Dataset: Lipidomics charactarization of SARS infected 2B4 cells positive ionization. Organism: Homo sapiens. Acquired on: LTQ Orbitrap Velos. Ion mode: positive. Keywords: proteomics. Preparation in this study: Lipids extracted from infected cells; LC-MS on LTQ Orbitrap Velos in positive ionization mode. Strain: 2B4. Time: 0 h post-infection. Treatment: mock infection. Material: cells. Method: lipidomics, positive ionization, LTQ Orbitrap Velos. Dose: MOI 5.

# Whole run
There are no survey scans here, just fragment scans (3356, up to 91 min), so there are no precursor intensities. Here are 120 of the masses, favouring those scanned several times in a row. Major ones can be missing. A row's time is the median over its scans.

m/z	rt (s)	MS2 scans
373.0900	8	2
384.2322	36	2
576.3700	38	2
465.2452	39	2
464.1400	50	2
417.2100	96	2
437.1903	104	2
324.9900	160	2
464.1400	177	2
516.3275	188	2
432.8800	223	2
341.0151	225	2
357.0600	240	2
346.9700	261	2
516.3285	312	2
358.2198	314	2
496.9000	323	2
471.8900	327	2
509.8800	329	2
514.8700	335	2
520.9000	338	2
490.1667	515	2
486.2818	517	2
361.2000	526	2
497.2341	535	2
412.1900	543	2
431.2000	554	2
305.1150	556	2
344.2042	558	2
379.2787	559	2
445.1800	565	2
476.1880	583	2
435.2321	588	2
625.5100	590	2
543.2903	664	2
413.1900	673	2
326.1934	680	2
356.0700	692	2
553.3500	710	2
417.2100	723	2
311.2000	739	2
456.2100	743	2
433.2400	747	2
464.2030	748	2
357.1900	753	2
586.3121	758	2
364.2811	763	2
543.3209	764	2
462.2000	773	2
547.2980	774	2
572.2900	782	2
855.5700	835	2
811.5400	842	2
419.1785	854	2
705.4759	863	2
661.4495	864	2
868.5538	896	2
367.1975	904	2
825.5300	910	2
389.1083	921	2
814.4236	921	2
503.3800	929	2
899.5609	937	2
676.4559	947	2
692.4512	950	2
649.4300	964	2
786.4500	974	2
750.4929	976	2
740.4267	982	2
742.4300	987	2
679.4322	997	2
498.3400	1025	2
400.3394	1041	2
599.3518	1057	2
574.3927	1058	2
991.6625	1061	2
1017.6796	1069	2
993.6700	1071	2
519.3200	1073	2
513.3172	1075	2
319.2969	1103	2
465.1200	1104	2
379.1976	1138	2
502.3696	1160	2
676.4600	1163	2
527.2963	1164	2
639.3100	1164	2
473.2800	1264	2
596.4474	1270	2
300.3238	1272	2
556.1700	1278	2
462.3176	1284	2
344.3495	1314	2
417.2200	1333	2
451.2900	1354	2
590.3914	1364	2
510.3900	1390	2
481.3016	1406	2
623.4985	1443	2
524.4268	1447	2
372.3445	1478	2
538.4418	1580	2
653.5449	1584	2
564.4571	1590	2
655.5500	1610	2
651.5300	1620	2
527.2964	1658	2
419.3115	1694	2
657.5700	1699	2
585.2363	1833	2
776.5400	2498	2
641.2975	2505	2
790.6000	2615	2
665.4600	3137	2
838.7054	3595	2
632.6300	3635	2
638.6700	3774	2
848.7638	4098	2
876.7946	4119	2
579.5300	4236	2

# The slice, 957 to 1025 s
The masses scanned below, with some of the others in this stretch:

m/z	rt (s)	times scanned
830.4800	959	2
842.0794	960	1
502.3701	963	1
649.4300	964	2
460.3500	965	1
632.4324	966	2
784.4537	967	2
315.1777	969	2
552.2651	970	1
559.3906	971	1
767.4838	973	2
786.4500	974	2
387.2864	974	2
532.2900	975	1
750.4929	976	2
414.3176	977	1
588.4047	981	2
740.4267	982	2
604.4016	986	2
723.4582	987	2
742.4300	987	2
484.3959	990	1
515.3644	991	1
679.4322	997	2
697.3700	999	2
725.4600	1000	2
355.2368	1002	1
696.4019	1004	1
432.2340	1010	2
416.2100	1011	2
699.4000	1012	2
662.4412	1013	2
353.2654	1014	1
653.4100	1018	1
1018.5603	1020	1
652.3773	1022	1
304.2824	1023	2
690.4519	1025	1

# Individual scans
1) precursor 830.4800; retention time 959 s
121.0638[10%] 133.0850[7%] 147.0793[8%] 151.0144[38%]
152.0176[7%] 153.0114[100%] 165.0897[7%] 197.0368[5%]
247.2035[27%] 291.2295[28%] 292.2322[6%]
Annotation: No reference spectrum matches. No confident formula. Low-mass fragments fit 133.0850 C6H13O3+, 121.0638 C8H9O+.

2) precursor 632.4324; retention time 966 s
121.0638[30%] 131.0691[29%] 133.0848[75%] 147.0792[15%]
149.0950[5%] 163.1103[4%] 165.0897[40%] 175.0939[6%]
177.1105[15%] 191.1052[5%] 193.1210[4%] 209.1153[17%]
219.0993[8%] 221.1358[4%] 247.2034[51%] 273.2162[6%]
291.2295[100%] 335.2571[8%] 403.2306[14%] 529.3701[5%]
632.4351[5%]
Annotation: Likely formula C33H58O10 ([M+NH4]+, ion C33H62NO10+). (p = 0.86).
Assigned peaks: 632.4351 C33H62NO10+ precursor | 529.3701 C29H53O8+ | 403.2306 C20H35O8+ | 291.2295 C19H31O2+ | 247.2034 C17H27O+ | 221.1358 C10H21O5+ | 219.0993 C13H15O3+ | 209.1153 C12H17O3+ | 193.1210 C12H17O2+ | 191.1052 C12H15O2+ | 177.1105 C8H17O4+ | 165.0897 C10H13O2+ | 163.1103 C11H15O+ | 149.0950 C10H13O+ | 147.0792 C10H11O+ | 133.0848 C6H13O3+ | 131.0691 C6H11O3+ | 121.0638 C8H9O+
Possible structures for C33H58O10 [M+NH4]+ (probability): CCCCCCCCCc1ccc(OCCOCCOCCOCCOCCOCCOCCOCCC(=O)OC)cc1: 48% | CCCCCCCCCc1ccc(OCCOCCOCCOCCOCCOCCOCCOCCOCC=O)cc1: 7% | CCCCCCCCCc1ccc(OCCOCCOCCOCCOCCOCCOCCOCCOC(C)=O)cc1: 4% | other: 41%

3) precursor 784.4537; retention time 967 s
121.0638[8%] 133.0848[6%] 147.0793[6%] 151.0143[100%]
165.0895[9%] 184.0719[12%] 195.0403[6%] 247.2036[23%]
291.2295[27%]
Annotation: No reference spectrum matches. No confident formula. Low-mass fragments fit 133.0848 C6H13O3+, 121.0638 C8H9O+.

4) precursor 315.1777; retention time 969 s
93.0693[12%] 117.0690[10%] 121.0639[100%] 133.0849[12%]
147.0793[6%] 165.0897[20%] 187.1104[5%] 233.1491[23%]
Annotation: [M+H]+ of C16H26O6; best candidate, uncertain: 2-[2-[2-[2-(2-phenoxyethoxy)ethoxy]ethoxy]ethoxy]ethanol, OCCOCCOCCOCCOCCOc1ccccc1. (p = 0.64).
Assigned peaks: 187.1104 C13H15O+ | 165.0897 C10H13O2+ | 147.0793 C10H11O+ | 133.0849 C6H13O3+ | 121.0639 C8H9O+ | 117.0690 C9H9+ | 93.0693 C7H9+
Possible structures for C16H26O6 [M+H]+ (probability): 2-[2-[2-[2-(2-phenoxyethoxy)ethoxy]ethoxy]ethoxy]ethanol, OCCOCCOCCOCCOCCOc1ccccc1: 64% | other: 36%

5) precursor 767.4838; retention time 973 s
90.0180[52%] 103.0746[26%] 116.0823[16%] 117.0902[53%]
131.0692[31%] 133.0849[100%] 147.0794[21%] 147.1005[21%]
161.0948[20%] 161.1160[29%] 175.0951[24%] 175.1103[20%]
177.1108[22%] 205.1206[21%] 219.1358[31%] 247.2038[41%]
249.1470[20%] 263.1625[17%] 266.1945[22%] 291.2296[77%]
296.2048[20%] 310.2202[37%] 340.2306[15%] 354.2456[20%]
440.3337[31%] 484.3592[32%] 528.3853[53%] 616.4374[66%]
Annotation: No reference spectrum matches. No confident formula. Low-mass fragments fit 161.1160 C8H17O3+, 147.1005 C7H15O3+, 133.0849 C6H13O3+, 131.0692 C6H11O3+, 117.0902 C6H13O2+, 103.0746 C5H11O2+.

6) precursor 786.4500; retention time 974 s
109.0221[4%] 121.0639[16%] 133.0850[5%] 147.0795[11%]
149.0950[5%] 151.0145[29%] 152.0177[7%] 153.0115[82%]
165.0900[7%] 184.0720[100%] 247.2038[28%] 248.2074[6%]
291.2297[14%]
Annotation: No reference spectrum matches. No confident formula. Low-mass fragments fit 165.0900 C10H13O2+, 133.0850 C6H13O3+, 121.0639 C8H9O+.

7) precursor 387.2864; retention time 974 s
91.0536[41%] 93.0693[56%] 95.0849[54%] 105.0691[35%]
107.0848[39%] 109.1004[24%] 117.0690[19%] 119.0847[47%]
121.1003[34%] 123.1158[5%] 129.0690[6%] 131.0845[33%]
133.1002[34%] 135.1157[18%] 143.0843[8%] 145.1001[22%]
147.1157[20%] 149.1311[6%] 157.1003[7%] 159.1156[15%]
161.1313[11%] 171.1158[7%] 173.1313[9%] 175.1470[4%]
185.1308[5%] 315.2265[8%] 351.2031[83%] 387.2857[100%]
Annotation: The ion is C25H39O3+. (p = 0.99).
Assigned peaks: 387.2857 C25H39O3+ precursor | 185.1308 C14H17+ | 175.1470 C13H19+ | 173.1313 C13H17+ | 171.1158 C13H15+ | 161.1313 C12H17+ | 159.1156 C12H15+ | 157.1003 C12H13+ | 149.1311 C11H17+ | 147.1157 C11H15+ | 145.1001 C11H13+ | 143.0843 C11H11+ | 135.1157 C10H15+ | 133.1002 C10H13+ | 131.0845 C10H11+ | 129.0690 C10H9+ | 123.1158 C9H15+ | 121.1003 C9H13+ | 119.0847 C9H11+ | 117.0690 C9H9+ | 109.1004 C8H13+ | 107.0848 C8H11+ | 105.0691 C8H9+ | 95.0849 C7H11+ | 93.0693 C7H9+ | 91.0536 C7H7+

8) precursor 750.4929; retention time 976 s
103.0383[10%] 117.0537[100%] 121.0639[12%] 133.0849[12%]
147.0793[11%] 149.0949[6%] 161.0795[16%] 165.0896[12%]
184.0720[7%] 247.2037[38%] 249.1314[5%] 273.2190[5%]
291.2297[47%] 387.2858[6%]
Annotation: [M+NH4]+ of C38H68O13, probably CCCCCCCCCc1ccc(OCCOCCOCCOCCOCCOCCOCCOCCOCCOCCOCC(=O)OC)cc1. (p = 0.72). Likely class: Phenol ethers.
Assigned peaks: 387.2858 C25H39O3+ | 291.2297 C19H31O2+ | 273.2190 C19H29O+ | 249.1314 C11H21O6+ | 247.2037 C17H27O+ | 165.0896 C10H13O2+ | 161.0795 C7H13O4+ | 149.0949 C10H13O+ | 147.0793 C10H11O+ | 133.0849 C6H13O3+ | 121.0639 C8H9O+ | 117.0537 C5H9O3+ | 103.0383 C4H7O3+
Possible structures for C38H68O13 [M+NH4]+ (probability): CCCCCCCCCc1ccc(OCCOCCOCCOCCOCCOCCOCCOCCOCCOCCOCC(=O)OC)cc1: 72% | CCCCCCCCCc1ccc(OCCOCCOCCOCCOCCOCCOCCOCCOCCOCCOCCC(=O)O)cc1: 5% | other: 23%

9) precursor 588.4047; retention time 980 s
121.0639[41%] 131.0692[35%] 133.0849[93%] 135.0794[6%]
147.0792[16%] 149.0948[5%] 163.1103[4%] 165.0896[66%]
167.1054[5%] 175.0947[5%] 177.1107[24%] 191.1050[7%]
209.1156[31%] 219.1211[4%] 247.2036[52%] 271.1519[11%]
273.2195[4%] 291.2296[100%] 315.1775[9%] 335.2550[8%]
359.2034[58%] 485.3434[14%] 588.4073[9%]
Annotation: Likely formula C31H54O9 ([M+NH4]+, ion C31H58NO9+). (p = 0.78).
Assigned peaks: 588.4073 C31H58NO9+ precursor | 485.3434 C27H49O7+ | 359.2034 C18H31O7+ | 335.2550 C21H35O3+ | 315.1775 C16H27O6+ | 291.2296 C19H31O2+ | 273.2195 C19H29O+ | 271.1519 C14H23O5+ | 247.2036 C17H27O+ | 219.1211 C10H19O5+ | 209.1156 C12H17O3+ | 191.1050 C12H15O2+ | 175.0947 C8H15O4+ | 167.1054 C10H15O2+ | 165.0896 C10H13O2+ | 163.1103 C11H15O+ | 149.0948 C10H13O+ | 147.0792 C10H11O+ | 135.0794 C9H11O+ | 131.0692 C6H11O3+ | 121.0639 C8H9O+
Possible structures for C31H54O9 [M+NH4]+ (probability): CCCCCCCCCc1ccc(OCCOCCOCCOCCOCCOCCOCCC(=O)OC)cc1: 48% | CCCCCCCCCc1ccc(OCCOCCOCCOCCOCCOCCOCCCC(=O)O)cc1: 15% | other: 37%

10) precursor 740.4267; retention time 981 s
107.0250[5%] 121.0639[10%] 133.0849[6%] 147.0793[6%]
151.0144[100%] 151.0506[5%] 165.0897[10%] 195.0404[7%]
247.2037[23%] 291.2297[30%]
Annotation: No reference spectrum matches. Formula candidates: C35H67NO13P+ 0.15. Low-mass fragments fit 133.0849 C6H13O3+, 121.0639 C8H9O+.

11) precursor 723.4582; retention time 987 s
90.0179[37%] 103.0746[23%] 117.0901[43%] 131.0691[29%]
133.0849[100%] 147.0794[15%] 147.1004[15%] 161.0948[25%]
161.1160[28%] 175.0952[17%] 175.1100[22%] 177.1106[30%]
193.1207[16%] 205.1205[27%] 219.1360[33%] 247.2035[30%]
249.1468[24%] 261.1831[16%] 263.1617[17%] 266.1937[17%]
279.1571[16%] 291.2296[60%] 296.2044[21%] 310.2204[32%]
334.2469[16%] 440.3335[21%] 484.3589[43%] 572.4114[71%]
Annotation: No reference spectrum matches. Formula candidates: C35H67N2O13+ 0.27. Low-mass fragments fit 161.1160 C8H17O3+, 147.1004 C7H15O3+, 133.0849 C6H13O3+, 131.0691 C6H11O3+, 117.0901 C6H13O2+, 103.0746 C5H11O2+.

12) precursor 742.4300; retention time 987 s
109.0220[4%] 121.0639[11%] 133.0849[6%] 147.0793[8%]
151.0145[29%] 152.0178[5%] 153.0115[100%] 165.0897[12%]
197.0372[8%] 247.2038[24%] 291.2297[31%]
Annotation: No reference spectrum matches. No confident formula. Low-mass fragments fit 133.0849 C6H13O3+, 121.0639 C8H9O+.

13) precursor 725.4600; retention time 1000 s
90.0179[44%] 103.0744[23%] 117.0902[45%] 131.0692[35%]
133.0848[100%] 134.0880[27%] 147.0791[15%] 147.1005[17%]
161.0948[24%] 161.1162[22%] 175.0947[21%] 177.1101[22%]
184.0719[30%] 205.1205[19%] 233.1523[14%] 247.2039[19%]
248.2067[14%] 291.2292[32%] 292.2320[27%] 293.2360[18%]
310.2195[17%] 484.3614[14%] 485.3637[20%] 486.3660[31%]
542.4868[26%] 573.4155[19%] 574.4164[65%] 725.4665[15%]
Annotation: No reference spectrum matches. No confident formula. Low-mass fragments fit 161.1162 C8H17O3+, 147.1005 C7H15O3+, 133.0848 C6H13O3+, 131.0692 C6H11O3+, 117.0902 C6H13O2+, 103.0744 C5H11O2+.

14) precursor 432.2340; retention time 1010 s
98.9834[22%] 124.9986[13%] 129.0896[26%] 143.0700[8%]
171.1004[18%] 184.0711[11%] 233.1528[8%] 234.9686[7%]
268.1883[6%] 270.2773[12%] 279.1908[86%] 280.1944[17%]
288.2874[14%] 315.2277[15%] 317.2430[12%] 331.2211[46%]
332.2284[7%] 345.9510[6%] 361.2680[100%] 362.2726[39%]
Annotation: Ion formula probably C24H34NO6+. A better scan would help confirm this.

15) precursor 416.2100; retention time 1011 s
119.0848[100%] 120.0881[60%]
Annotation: The ion is C24H31O6+. What was isolated is the M+1 isotope of that ion. (p = 0.91)

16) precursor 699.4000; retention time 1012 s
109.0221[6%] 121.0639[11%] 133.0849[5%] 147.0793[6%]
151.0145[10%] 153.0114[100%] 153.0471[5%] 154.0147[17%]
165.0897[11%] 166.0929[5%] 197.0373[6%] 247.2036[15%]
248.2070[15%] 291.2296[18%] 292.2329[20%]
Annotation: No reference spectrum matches. No confident formula. Low-mass fragments fit 133.0849 C6H13O3+, 121.0639 C8H9O+.

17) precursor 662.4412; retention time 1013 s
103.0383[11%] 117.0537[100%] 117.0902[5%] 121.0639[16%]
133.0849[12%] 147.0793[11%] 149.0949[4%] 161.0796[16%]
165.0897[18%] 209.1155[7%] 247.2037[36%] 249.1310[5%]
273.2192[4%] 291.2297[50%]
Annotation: [M+NH4]+ of C34H60O11; a weak lead is CCCCCCCCCc1ccc(OCCOCCOCCOCCOCCOCCOCCOCCOCC(=O)OC)cc1 or something close to it. (p = 0.52).
Assigned peaks: 291.2297 C19H31O2+ | 273.2192 C19H29O+ | 249.1310 C11H21O6+ | 247.2037 C17H27O+ | 209.1155 C12H17O3+ | 165.0897 C10H13O2+ | 161.0796 C7H13O4+ | 149.0949 C10H13O+ | 147.0793 C10H11O+ | 133.0849 C6H13O3+ | 121.0639 C8H9O+ | 117.0902 C6H13O2+ | 117.0537 C5H9O3+ | 103.0383 C4H7O3+
Possible structures for C34H60O11 [M+NH4]+ (probability): CCCCCCCCCc1ccc(OCCOCCOCCOCCOCCOCCOCCOCCOCC(=O)OC)cc1: 41% | CCCCCCCCCc1ccc(OCCOCCOCCOCCOCCOCCOCCOCCOCCC(=O)O)cc1: 17% | other: 42%

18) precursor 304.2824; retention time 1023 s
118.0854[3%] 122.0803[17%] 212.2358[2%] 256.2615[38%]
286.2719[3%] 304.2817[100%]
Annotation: [M+H]+ of C17H37NO3; a weak lead is N,N-bis(2-hydroxyethyl)tridecan-1-amine oxide, CCCCCCCCCCCCC[N+]([O-])(CCO)CCO or something close to it. (p = 0.52).
Assigned peaks: 304.2817 C17H38NO3+ precursor | 286.2719 C17H36NO2+ loss of H2O | 256.2615 C16H34NO+ loss of CH4O2 | 212.2358 C14H30N+ loss of C3H8O3 | 122.0803 C4H12NO3+ | 118.0854 C5H12NO2+
Possible structures for C17H37NO3 [M+H]+ (probability): N,N-bis(2-hydroxyethyl)tridecan-1-amine oxide, CCCCCCCCCCCCC[N+]([O-])(CCO)CCO: 39% | other: 61%

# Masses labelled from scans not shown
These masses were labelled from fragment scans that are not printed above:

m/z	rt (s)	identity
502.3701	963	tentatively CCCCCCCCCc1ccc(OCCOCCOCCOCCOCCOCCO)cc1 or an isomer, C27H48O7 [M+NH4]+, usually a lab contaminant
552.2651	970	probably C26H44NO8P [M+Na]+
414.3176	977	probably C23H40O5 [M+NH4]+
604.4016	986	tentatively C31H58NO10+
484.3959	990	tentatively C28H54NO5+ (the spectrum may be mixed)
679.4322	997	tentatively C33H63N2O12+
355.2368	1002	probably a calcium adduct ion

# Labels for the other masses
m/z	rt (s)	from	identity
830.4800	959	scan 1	unknown
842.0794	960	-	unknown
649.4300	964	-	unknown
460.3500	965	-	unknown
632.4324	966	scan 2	probably C33H58O10 [M+NH4]+
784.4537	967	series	probably a PEG-type polymer or detergent, in a series 44.026 Da apart in neutral mass
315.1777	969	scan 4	tentatively 2-[2-[2-[2-(2-phenoxyethoxy)ethoxy]ethoxy]ethoxy]ethanol, C16H26O6 [M+H]+, usually a lab contaminant
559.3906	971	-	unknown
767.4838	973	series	probably a PEG-type polymer or detergent, in a series 44.026 Da apart in neutral mass
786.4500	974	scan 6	unknown
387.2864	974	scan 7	C25H39O3+
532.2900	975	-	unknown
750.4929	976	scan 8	likely CCCCCCCCCc1ccc(OCCOCCOCCOCCOCCOCCOCCOCCOCCOCCOCC(=O)OC)cc1, C38H68O13 [M+NH4]+, usually a lab contaminant
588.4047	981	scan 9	probably C31H54O9 [M+NH4]+
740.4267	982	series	probably a PEG-type polymer or detergent, in a series 44.026 Da apart in neutral mass
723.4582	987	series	probably a PEG-type polymer or detergent, in a series 44.026 Da apart in neutral mass
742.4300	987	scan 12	unknown
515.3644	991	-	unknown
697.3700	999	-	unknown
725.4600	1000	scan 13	unknown
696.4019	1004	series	probably a PEG-type polymer or detergent, in a series 44.026 Da apart in neutral mass
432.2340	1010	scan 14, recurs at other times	tentatively C24H34NO6+ (perhaps background, or a peak's tail)
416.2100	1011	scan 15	perhaps an isotope peak of C24H31O6+
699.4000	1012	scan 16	unknown
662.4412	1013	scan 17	tentatively CCCCCCCCCc1ccc(OCCOCCOCCOCCOCCOCCOCCOCCOCC(=O)OC)cc1 or an isomer, C34H60O11 [M+NH4]+, usually a lab contaminant
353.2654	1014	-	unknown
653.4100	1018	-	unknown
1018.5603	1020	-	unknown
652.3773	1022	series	probably a PEG-type polymer or detergent, in a series 44.026 Da apart in neutral mass
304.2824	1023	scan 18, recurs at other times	tentatively N,N-bis(2-hydroxyethyl)tridecan-1-amine oxide or an isomer, C17H37NO3 [M+H]+, usually a lab contaminant (perhaps background, or a peak's tail)
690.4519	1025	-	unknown